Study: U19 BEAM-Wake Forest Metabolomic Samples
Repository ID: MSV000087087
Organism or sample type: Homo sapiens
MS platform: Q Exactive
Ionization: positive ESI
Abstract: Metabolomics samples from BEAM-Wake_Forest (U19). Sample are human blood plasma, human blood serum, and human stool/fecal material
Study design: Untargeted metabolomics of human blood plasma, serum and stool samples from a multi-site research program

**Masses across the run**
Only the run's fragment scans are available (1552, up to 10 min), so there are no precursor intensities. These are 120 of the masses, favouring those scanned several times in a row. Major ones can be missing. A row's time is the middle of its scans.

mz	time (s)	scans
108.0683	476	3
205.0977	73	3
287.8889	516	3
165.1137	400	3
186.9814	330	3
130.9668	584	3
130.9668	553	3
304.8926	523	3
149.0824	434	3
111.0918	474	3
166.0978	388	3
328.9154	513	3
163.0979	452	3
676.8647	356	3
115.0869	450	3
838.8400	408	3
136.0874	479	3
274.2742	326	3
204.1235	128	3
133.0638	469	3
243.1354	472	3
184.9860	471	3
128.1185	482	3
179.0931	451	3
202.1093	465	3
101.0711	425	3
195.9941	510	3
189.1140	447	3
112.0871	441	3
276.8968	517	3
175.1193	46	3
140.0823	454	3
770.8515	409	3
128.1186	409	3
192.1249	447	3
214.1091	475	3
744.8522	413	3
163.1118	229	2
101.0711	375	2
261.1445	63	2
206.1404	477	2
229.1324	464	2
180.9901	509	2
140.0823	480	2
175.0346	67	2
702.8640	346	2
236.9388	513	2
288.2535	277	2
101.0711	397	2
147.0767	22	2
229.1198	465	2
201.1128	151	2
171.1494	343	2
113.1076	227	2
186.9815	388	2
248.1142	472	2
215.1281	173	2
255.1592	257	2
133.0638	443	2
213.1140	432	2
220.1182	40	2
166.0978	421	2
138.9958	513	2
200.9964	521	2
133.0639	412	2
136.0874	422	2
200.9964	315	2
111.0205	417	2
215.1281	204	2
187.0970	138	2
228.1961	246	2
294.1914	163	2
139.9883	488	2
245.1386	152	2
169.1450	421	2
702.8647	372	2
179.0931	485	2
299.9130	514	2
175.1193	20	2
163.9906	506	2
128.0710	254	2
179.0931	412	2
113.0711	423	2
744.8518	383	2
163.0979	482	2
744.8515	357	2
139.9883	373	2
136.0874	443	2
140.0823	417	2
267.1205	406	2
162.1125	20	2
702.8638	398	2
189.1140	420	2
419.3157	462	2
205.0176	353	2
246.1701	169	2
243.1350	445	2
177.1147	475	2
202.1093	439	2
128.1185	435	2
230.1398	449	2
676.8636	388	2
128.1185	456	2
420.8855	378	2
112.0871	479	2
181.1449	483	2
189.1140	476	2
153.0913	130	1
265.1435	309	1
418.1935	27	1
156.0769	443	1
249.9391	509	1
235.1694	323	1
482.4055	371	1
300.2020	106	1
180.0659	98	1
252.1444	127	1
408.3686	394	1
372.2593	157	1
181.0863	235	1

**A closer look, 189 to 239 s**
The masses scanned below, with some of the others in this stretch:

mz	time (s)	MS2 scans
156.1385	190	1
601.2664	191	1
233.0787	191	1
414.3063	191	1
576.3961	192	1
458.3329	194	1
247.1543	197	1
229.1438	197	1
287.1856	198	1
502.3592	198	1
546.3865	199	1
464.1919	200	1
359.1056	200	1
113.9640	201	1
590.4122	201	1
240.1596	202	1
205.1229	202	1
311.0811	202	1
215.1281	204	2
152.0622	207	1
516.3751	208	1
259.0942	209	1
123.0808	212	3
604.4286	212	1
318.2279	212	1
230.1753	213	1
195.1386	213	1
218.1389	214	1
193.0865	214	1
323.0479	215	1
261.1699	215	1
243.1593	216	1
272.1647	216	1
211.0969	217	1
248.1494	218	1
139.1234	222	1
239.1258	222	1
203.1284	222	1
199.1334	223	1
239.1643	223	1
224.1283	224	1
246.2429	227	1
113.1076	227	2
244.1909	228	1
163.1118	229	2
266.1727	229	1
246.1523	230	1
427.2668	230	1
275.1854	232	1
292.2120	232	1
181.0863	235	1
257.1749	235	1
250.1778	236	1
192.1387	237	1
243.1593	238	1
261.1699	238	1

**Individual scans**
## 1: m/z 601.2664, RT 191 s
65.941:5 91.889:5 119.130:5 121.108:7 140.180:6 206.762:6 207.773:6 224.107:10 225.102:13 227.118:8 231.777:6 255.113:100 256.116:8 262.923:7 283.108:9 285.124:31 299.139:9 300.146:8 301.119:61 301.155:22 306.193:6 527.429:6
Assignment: Ion C33H37N4O7+, likely [M+H]+ of C33H36N4O7; structure open. Likely class: Tetrapyrroles and derivatives.
Assigned peaks: 301.155: C17H21N2O3+; 301.119: C16H17N2O4+; 299.139: C17H19N2O3+; 285.124: C16H17N2O3+; 283.108: C16H15N2O3+; 255.113: C15H15N2O2+; 227.118: C14H15N2O+; 225.102: C14H13N2O+; 224.107: C15H14NO+; 119.130: C4H15N4+

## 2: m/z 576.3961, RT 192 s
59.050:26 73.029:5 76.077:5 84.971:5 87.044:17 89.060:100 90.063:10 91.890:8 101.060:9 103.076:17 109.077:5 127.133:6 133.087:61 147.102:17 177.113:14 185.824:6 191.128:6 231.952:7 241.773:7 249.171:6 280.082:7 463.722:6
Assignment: Ion C26H58NO12+, likely [M+NH4]+ of C26H54O12; structure open. Likely class: Organooxygen compounds.
Assigned peaks: 249.171: C12H25O5+; 191.128: C9H19O4+; 177.113: C8H17O4+; 147.102: C7H15O3+; 133.087: C6H13O3+; 103.076: C5H11O2+; 101.060: C5H9O2+; 89.060: C4H9O2+; 87.044: C4H7O2+; 73.029: C3H5O2+; 59.050: C3H7O+
Chance of each structure for C26H54O12 [M+NH4]+: COCCOCCOCCOCCOCCOCCOCCOCCOCCOCCOCCOC(C)C (21%); CCCOCCOCCOCCOCCOCCOCCOCCOCCOCCOCCOCCOC (9%); CCCOCCOCCOCCOCC(COCCOCCOCCOC)OCCOCCOCCOC (4%); something else (66%)

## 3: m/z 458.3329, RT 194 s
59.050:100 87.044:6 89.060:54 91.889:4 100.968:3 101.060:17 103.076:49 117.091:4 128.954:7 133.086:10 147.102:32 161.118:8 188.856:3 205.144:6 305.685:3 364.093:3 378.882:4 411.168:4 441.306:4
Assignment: Ion C21H48NO9+, likely [M+NH4]+ of C21H44O9; structure open. Likely class: Organooxygen compounds.
Assigned peaks: 441.306: C21H45O9+; 205.144: C10H21O4+; 161.118: C8H17O3+; 147.102: C7H15O3+; 133.086: C6H13O3+; 103.076: C5H11O2+; 101.060: C5H9O2+; 89.060: C4H9O2+; 87.044: C4H7O2+; 59.050: C3H7O+
Chance of each structure for C21H44O9 [M+NH4]+: CCCCOCCOCCOCCOCCOCCOCCOCCOCCOC (17%); something else (83%)

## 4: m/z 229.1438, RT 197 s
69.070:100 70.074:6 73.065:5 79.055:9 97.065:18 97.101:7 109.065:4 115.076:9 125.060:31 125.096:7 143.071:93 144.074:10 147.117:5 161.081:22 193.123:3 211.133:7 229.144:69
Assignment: The ion is C12H21O4+.
Assigned peaks: 229.144: C12H21O4+ (precursor); 211.133: C12H19O3+; 161.081: C7H13O4+; 147.117: C11H15+; 143.071: C7H11O3+; 125.096: C8H13O+; 125.060: C7H9O2+; 115.076: C6H11O2+; 97.101: C7H13+; 97.065: C6H9O+; 79.055: C6H7+; 73.065: C4H9O+; 69.070: C5H9+

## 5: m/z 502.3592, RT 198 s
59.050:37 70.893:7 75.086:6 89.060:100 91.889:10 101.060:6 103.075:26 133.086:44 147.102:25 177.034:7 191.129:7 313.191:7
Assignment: Ion C23H52NO10+, likely [M+NH4]+ of C23H48O10; structure open. Likely class: Organooxygen compounds.
Assigned peaks: 191.129: C9H19O4+; 147.102: C7H15O3+; 133.086: C6H13O3+; 103.075: C5H11O2+; 101.060: C5H9O2+; 89.060: C4H9O2+; 59.050: C3H7O+

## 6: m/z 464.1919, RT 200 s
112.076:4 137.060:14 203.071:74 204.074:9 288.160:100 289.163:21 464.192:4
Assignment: Ion C23H30NO9+, likely [M+H]+ of C23H29NO9; structure open. Likely class: Organooxygen compounds.
Assigned peaks: 464.192: C23H30NO9+ (precursor); 288.160: C17H22NO3+; 203.071: C12H11O3+; 137.060: C8H9O2+
Chance of each structure for C23H29NO9 [M+H]+: COc1cc(C=CC=CC(=O)N2CCCCC2)ccc1OC1OC(C(=O)O)C(O)C(O)C1O (in silico) (21%); COc1ccc(C=CC=CC(=O)N2CCCCC2)cc1OC1OC(C(=O)O)C(O)C(O)C1O (in silico) (3%); something else (76%)

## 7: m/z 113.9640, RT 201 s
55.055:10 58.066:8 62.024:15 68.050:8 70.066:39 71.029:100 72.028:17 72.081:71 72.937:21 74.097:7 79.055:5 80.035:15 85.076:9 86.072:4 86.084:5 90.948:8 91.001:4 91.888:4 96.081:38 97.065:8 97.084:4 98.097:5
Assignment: Likely iron adduct ion: FeC2H4NO+. This scan alone may not settle the call.

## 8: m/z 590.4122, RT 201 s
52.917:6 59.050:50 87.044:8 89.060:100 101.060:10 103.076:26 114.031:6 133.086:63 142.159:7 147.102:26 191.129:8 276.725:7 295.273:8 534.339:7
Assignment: Ion C27H60NO12+, likely [M+NH4]+ of C27H56O12; structure open. Likely class: Organooxygen compounds.
Assigned peaks: 191.129: C9H19O4+; 147.102: C7H15O3+; 133.086: C6H13O3+; 103.076: C5H11O2+; 101.060: C5H9O2+; 89.060: C4H9O2+; 87.044: C4H7O2+; 59.050: C3H7O+

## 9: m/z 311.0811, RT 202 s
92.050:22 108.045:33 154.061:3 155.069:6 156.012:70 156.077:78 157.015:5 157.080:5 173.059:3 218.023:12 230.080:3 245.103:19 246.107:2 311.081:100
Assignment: Sulfadimethoxine, C12H14N4O4S, [M+H]+, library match (level 2). SMILES COc1cc(NS(=O)(=O)c2ccc(N)cc2)nc(OC)n1 The spectrum does not separate it from Sulfadoxine (COc1ncnc(NS(=O)(=O)c2ccc(N)cc2)c1OC). Compound class: Benzenoids > Benzene and substituted derivatives.
Assigned peaks: 311.081: C12H15N4O4S+ (precursor); 245.103: C12H13N4O2+; 218.023: C6H8N3O4S+; 156.077: C6H10N3O2+; 156.012: C6H6NO2S+; 154.061: C6H8N3O2+; 108.045: C6H6NO+; 92.050: C6H6N+

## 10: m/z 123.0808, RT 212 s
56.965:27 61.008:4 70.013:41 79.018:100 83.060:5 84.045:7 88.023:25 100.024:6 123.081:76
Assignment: Ion C8H11O+, likely [M+H]+ of C8H10O; structure open.
Assigned peaks: 123.081: C8H11O+ (precursor); 79.018: C5H3O+

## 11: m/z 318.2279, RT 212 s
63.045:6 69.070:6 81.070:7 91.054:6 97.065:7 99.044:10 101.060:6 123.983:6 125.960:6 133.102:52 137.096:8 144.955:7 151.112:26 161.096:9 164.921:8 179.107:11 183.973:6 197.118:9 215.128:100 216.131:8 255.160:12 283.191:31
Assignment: Ion C16H32NO5+, likely [M+NH4]+ of C16H28O5; structure open.
Assigned peaks: 283.191: C16H27O4+; 255.160: C14H23O4+; 215.128: C11H19O4+; 161.096: C11H13O+; 151.112: C10H15O+; 137.096: C9H13O+; 133.102: C10H13+; 101.060: C5H9O2+; 99.044: C5H7O2+; 97.065: C6H9O+; 91.054: C7H7+; 81.070: C6H9+; 69.070: C5H9+; 63.045: C2H7O2+

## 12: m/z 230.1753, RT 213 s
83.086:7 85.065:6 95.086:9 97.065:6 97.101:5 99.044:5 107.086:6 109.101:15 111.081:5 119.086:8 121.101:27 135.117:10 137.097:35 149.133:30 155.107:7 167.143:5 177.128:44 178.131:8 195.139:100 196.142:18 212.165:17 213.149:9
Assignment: Ion C12H24NO3+, likely [M+NH4]+ of C12H20O3; structure open. Likely class: Lactones.
Assigned peaks: 213.149: C12H21O3+; 212.165: C12H22NO2+; 195.139: C12H19O2+; 177.128: C12H17O+; 167.143: C11H19O+; 155.107: C9H15O2+; 149.133: C11H17+; 137.097: C9H13O+; 135.117: C10H15+; 121.101: C9H13+; 119.086: C9H11+; 111.081: C7H11O+; 109.101: C8H13+; 107.086: C8H11+; 99.044: C5H7O2+; 97.101: C7H13+; 97.065: C6H9O+; 95.086: C7H11+; 85.065: C5H9O+; 83.086: C6H11+

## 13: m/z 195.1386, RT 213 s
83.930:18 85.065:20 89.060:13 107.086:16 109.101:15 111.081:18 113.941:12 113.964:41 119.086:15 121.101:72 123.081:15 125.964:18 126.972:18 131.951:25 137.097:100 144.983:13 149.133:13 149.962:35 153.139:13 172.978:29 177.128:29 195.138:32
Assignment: Appears at about the same time as scan 12, and the two masses fit one molecule, C12H20O3, as [M+NH4]+ there and [M+H-H2O]+ here. That would make the ion C12H19O2+.
Assigned peaks: 195.138: C12H19O2+ (precursor); 177.128: C12H17O+; 149.133: C11H17+; 137.097: C9H13O+; 123.081: C8H11O+; 121.101: C9H13+; 119.086: C9H11+; 111.081: C7H11O+; 109.101: C8H13+; 107.086: C8H11+; 85.065: C5H9O+

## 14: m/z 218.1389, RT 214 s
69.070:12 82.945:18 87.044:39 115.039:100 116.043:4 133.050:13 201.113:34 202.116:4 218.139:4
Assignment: The ion is C10H20NO4+.
Assigned peaks: 218.139: C10H20NO4+ (precursor); 201.113: C10H17O4+; 133.050: C5H9O4+; 115.039: C5H7O3+; 87.044: C4H7O2+; 69.070: C5H9+

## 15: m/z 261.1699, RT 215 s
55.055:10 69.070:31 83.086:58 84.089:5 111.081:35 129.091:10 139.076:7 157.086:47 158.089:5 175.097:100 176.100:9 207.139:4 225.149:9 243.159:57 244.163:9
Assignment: Ion C13H25O5+, likely [M+H]+ of C13H24O5; structure open. Likely class: Hydroxy acids and derivatives.
Assigned peaks: 243.159: C13H23O4+; 225.149: C13H21O3+; 175.097: C8H15O4+; 157.086: C8H13O3+; 139.076: C8H11O2+; 129.091: C7H13O2+; 111.081: C7H11O+; 83.086: C6H11+; 69.070: C5H9+; 55.055: C4H7+
Chance of each structure for C13H24O5 [M+H]+: CC(C)(CO)COC(=O)CCCCCCC(=O)O (in silico) (12%); 8-(5-hydroxypentoxy)-8-oxooctanoic acid, O=C(O)CCCCCCC(=O)OCCCCCO (6%); something else (82%)

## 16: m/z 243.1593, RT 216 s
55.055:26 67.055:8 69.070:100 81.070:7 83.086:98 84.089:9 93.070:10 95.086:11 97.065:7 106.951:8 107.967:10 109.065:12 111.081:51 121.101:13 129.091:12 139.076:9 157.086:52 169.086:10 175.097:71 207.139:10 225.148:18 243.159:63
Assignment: Comes out with scan 15, and together they fit one molecule, C13H24O5, as [M+H]+ there and [M+H-H2O]+ here. That would make the ion C13H23O4+.
Assigned peaks: 243.159: C13H23O4+ (precursor); 225.148: C13H21O3+; 207.139: C13H19O2+; 175.097: C8H15O4+; 169.086: C9H13O3+; 157.086: C8H13O3+; 139.076: C8H11O2+; 129.091: C7H13O2+; 121.101: C9H13+; 111.081: C7H11O+; 109.065: C7H9O+; 97.065: C6H9O+; 95.086: C7H11+; 93.070: C7H9+; 83.086: C6H11+; 81.070: C6H9+; 69.070: C5H9+; 67.055: C5H7+; 55.055: C4H7+

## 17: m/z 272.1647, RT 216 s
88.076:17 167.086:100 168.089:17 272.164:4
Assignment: Diphenhydramine-N-oxide, C[N+](C)([O-])CCOC(c1ccccc1)c1ccccc1; C17H21NO2, [M+H]+. No standard was run. Likely class: Benzene and substituted derivatives.
Assigned peaks: 272.164: C17H22NO2+ (precursor); 167.086: C13H11+; 88.076: C4H10NO+
Chance of each structure for C17H21NO2 [M+H]+: Diphenhydramine-N-oxide, C[N+](C)([O-])CCOC(c1ccccc1)c1ccccc1 (93%); something else (7%)

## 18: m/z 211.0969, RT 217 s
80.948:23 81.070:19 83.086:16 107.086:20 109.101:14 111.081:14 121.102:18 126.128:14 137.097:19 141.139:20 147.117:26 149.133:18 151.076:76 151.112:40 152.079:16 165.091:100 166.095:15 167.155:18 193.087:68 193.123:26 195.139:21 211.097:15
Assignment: Ion C11H15O4+, likely [M+H]+ of C11H14O4; structure open.
Assigned peaks: 211.097: C11H15O4+ (precursor); 193.087: C11H13O3+; 165.091: C10H13O2+; 151.076: C9H11O2+; 137.097: C9H13O+; 121.102: C9H13+; 111.081: C7H11O+; 109.101: C8H13+; 107.086: C8H11+; 83.086: C6H11+; 81.070: C6H9+
Chance of each structure for C11H14O4 [M+H]+: 3-(3,5-dimethoxyphenyl)propanoic acid, COc1cc(CCC(=O)O)cc(OC)c1 (19%); something else (81%)

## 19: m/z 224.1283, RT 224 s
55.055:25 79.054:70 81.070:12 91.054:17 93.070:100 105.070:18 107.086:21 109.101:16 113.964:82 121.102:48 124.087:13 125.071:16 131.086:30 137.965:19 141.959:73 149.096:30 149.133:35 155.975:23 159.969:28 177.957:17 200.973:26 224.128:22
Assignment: The ion is C12H18NO3+.
Assigned peaks: 224.128: C12H18NO3+ (precursor); 149.133: C11H17+; 149.096: C10H13O+; 131.086: C10H11+; 121.102: C9H13+; 109.101: C8H13+; 107.086: C8H11+; 105.070: C8H9+; 93.070: C7H9+; 91.054: C7H7+; 81.070: C6H9+; 79.054: C6H7+; 55.055: C4H7+

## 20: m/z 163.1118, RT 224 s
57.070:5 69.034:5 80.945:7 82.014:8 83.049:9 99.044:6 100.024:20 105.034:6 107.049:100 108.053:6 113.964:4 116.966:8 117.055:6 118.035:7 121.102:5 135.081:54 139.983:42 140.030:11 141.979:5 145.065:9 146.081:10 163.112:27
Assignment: The ion is C11H15O+.
Assigned peaks: 163.112: C11H15O+ (precursor); 135.081: C9H11O+; 121.102: C9H13+; 107.049: C7H7O+; 105.034: C7H5O+; 83.049: C5H7O+; 69.034: C4H5O+; 57.070: C4H9+

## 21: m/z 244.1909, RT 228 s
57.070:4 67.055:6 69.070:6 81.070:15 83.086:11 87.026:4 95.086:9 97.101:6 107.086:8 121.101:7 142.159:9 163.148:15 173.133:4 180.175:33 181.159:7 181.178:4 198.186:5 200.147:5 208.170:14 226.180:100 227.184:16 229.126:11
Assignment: Ion C13H26NO3+, likely [M+H]+ of C13H25NO3; structure open. Likely class: Fatty Acyls.
Assigned peaks: 226.180: C13H24NO2+; 208.170: C13H22NO+; 198.186: C12H24NO+; 181.159: C12H21O+; 180.175: C12H22N+; 173.133: C13H17+; 163.148: C12H19+; 142.159: C9H20N+; 121.101: C9H13+; 107.086: C8H11+; 97.101: C7H13+; 95.086: C7H11+; 83.086: C6H11+; 81.070: C6H9+; 69.070: C5H9+; 67.055: C5H7+
Chance of each structure for C13H25NO3 [M+H]+: 13-amino-13-oxotridecanoic acid, NC(=O)CCCCCCCCCCCC(=O)O (in silico) (21%); something else (79%)

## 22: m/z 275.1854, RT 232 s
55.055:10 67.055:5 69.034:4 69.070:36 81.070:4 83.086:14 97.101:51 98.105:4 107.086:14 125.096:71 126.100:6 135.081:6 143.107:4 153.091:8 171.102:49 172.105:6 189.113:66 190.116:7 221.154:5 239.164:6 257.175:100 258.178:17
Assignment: Ion C14H27O5+, likely [M+H]+ of C14H26O5; structure open. Likely class: Hydroxy acids and derivatives.
Assigned peaks: 257.175: C14H25O4+; 239.164: C14H23O3+; 221.154: C14H21O2+; 189.113: C9H17O4+; 171.102: C9H15O3+; 143.107: C8H15O2+; 135.081: C9H11O+; 125.096: C8H13O+; 107.086: C8H11+; 97.101: C7H13+; 83.086: C6H11+; 81.070: C6H9+; 69.070: C5H9+; 69.034: C4H5O+; 67.055: C5H7+; 55.055: C4H7+

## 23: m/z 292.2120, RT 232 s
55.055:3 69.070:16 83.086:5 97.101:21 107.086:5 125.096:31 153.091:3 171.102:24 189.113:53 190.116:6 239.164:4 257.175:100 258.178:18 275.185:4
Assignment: Elutes with scan 22, and the two masses fit one molecule, C14H26O5, as [M+H]+ there and [M+NH4]+ here. Tentatively neopentyl glycol azelate, CC(C)(CO)COC(=O)CCCCCCCC(=O)O (C14H26O5, [M+NH4]+). Likely class: Hydroxy acids and derivatives.
Assigned peaks: 275.185: C14H27O5+; 257.175: C14H25O4+; 189.113: C9H17O4+; 125.096: C8H13O+; 107.086: C8H11+; 97.101: C7H13+; 83.086: C6H11+; 69.070: C5H9+
Chance of each structure for C14H26O5 [M+NH4]+: neopentyl glycol azelate, CC(C)(CO)COC(=O)CCCCCCCC(=O)O (54%); 9-(5-hydroxypentoxy)-9-oxononanoic acid, O=C(O)CCCCCCCC(=O)OCCCCCO (4%); something else (42%)

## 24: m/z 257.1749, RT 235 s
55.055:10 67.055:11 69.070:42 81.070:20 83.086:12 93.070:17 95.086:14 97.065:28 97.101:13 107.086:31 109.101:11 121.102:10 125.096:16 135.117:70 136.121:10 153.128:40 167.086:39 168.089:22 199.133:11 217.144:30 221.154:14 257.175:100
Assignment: Elutes with scan 22, and the two masses fit one molecule, C14H26O5, as [M+H]+ there and [M+H-H2O]+ here. The ion is then C14H25O4+.
Assigned peaks: 257.175: C14H25O4+ (precursor); 221.154: C14H21O2+; 217.144: C11H21O4+; 199.133: C11H19O3+; 153.128: C10H17O+; 135.117: C10H15+; 125.096: C8H13O+; 121.102: C9H13+; 109.101: C8H13+; 107.086: C8H11+; 97.101: C7H13+; 97.065: C6H9O+; 95.086: C7H11+; 93.070: C7H9+; 83.086: C6H11+; 81.070: C6H9+; 69.070: C5H9+; 67.055: C5H7+; 55.055: C4H7+

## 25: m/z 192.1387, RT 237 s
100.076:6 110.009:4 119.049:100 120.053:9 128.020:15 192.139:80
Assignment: The ion is C12H18NO+. Likely class: Benzene and substituted derivatives.
Assigned peaks: 192.139: C12H18NO+ (precursor); 119.049: C8H7O+; 100.076: C5H10NO+

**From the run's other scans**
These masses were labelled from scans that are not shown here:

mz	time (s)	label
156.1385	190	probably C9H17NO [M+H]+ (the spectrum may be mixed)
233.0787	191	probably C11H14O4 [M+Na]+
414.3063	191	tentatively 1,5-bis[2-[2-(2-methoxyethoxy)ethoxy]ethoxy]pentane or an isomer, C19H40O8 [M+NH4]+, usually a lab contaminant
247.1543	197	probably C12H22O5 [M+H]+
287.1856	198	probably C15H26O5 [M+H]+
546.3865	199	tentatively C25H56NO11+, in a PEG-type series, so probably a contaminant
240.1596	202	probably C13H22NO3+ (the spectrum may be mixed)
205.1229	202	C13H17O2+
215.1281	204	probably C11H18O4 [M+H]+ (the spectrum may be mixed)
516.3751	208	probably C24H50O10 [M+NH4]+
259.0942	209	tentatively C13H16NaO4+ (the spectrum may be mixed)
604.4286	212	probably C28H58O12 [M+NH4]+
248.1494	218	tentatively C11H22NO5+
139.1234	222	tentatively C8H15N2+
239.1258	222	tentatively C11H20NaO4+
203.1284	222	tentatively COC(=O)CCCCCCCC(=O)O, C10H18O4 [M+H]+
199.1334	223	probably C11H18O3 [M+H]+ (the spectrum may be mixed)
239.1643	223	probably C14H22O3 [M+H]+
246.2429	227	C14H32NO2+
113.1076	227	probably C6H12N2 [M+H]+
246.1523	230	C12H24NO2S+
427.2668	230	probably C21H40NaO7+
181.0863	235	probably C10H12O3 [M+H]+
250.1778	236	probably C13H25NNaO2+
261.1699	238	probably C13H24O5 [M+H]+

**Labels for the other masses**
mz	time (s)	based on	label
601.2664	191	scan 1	probably C33H36N4O7 [M+H]+
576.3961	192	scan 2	probably C26H54O12 [M+NH4]+
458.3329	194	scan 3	probably C21H44O9 [M+NH4]+, in a PEG-type series, so probably a contaminant
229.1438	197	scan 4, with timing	probably [M+H-H2O]+ of the molecule that gives 247.1543 (C12H22O5)
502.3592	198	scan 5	probably C23H48O10 [M+NH4]+, in a PEG-type series, so probably a contaminant
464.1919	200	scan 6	probably C23H29NO9 [M+H]+
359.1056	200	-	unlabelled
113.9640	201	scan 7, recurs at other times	probably an iron adduct ion (perhaps background, or a peak's tail)
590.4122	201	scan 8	probably C27H56O12 [M+NH4]+, in a PEG-type series, so probably a contaminant
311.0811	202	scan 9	putatively Sulfadimethoxine or an isomer, C12H14N4O4S [M+H]+, often an added standard
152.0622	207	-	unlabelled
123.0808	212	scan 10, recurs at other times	probably C8H10O [M+H]+ (perhaps background, or a peak's tail)
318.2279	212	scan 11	probably C16H28O5 [M+NH4]+
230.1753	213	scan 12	probably C12H20O3 [M+NH4]+
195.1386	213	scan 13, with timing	probably [M+H-H2O]+ of the molecule that gives 230.1753 (C12H20O3)
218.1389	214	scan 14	C10H20NO4+
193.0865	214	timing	probably [M+H-H2O]+ of the molecule that gives 211.0969 (C11H14O4)
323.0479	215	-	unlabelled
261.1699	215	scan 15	probably C13H24O5 [M+H]+
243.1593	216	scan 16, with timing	probably [M+H-H2O]+ of the molecule that gives 261.1699 (C13H24O5)
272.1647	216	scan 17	Diphenhydramine-N-oxide, C17H21NO2 [M+H]+
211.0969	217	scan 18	probably C11H14O4 [M+H]+
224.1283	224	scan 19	C12H18NO3+
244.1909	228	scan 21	probably C13H25NO3 [M+H]+
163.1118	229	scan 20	C11H15O+
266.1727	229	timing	probably [M+Na]+ of the molecule that gives 244.1909 (C13H25NO3)
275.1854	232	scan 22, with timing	probably [M+H]+ of the molecule that gives 292.2120 (tentatively neopentyl glycol azelate), usually a lab contaminant
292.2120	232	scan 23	tentatively neopentyl glycol azelate, C14H26O5 [M+NH4]+, usually a lab contaminant
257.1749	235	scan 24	tentatively C14H25O4+
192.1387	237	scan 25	C12H18NO+
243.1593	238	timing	probably [M+H-H2O]+ of the molecule that gives 261.1699 (C13H24O5)

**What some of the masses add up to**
- At 197 s, 2 masses probably come from one molecule, C12H22O5: 247.1543 [M+H]+ and 229.1438 [M+H-H2O]+.
- At 213 s, 2 masses probably come from one molecule, C12H20O3: 230.1753 [M+NH4]+ and 195.1386 [M+H-H2O]+.
- At 215 s, 2 masses probably come from one molecule, C13H24O5: 261.1699 [M+H]+ and 243.1593 [M+H-H2O]+.
- At 217 s, 2 masses probably come from one molecule, C11H14O4: 211.0969 [M+H]+ and 193.0865 [M+H-H2O]+.
- At 228 s, 2 masses probably come from one molecule, C13H25NO3: 244.1909 [M+H]+ and 266.1727 [M+Na]+.
- At 232 s, 2 masses probably come from one molecule, tentatively neopentyl glycol azelate (C14H26O5), usually a lab contaminant: 292.2120 [M+NH4]+ and 275.1854 [M+H]+.
- At 238 s, 2 masses probably come from one molecule, C13H24O5: 261.1699 [M+H]+ and 243.1593 [M+H-H2O]+.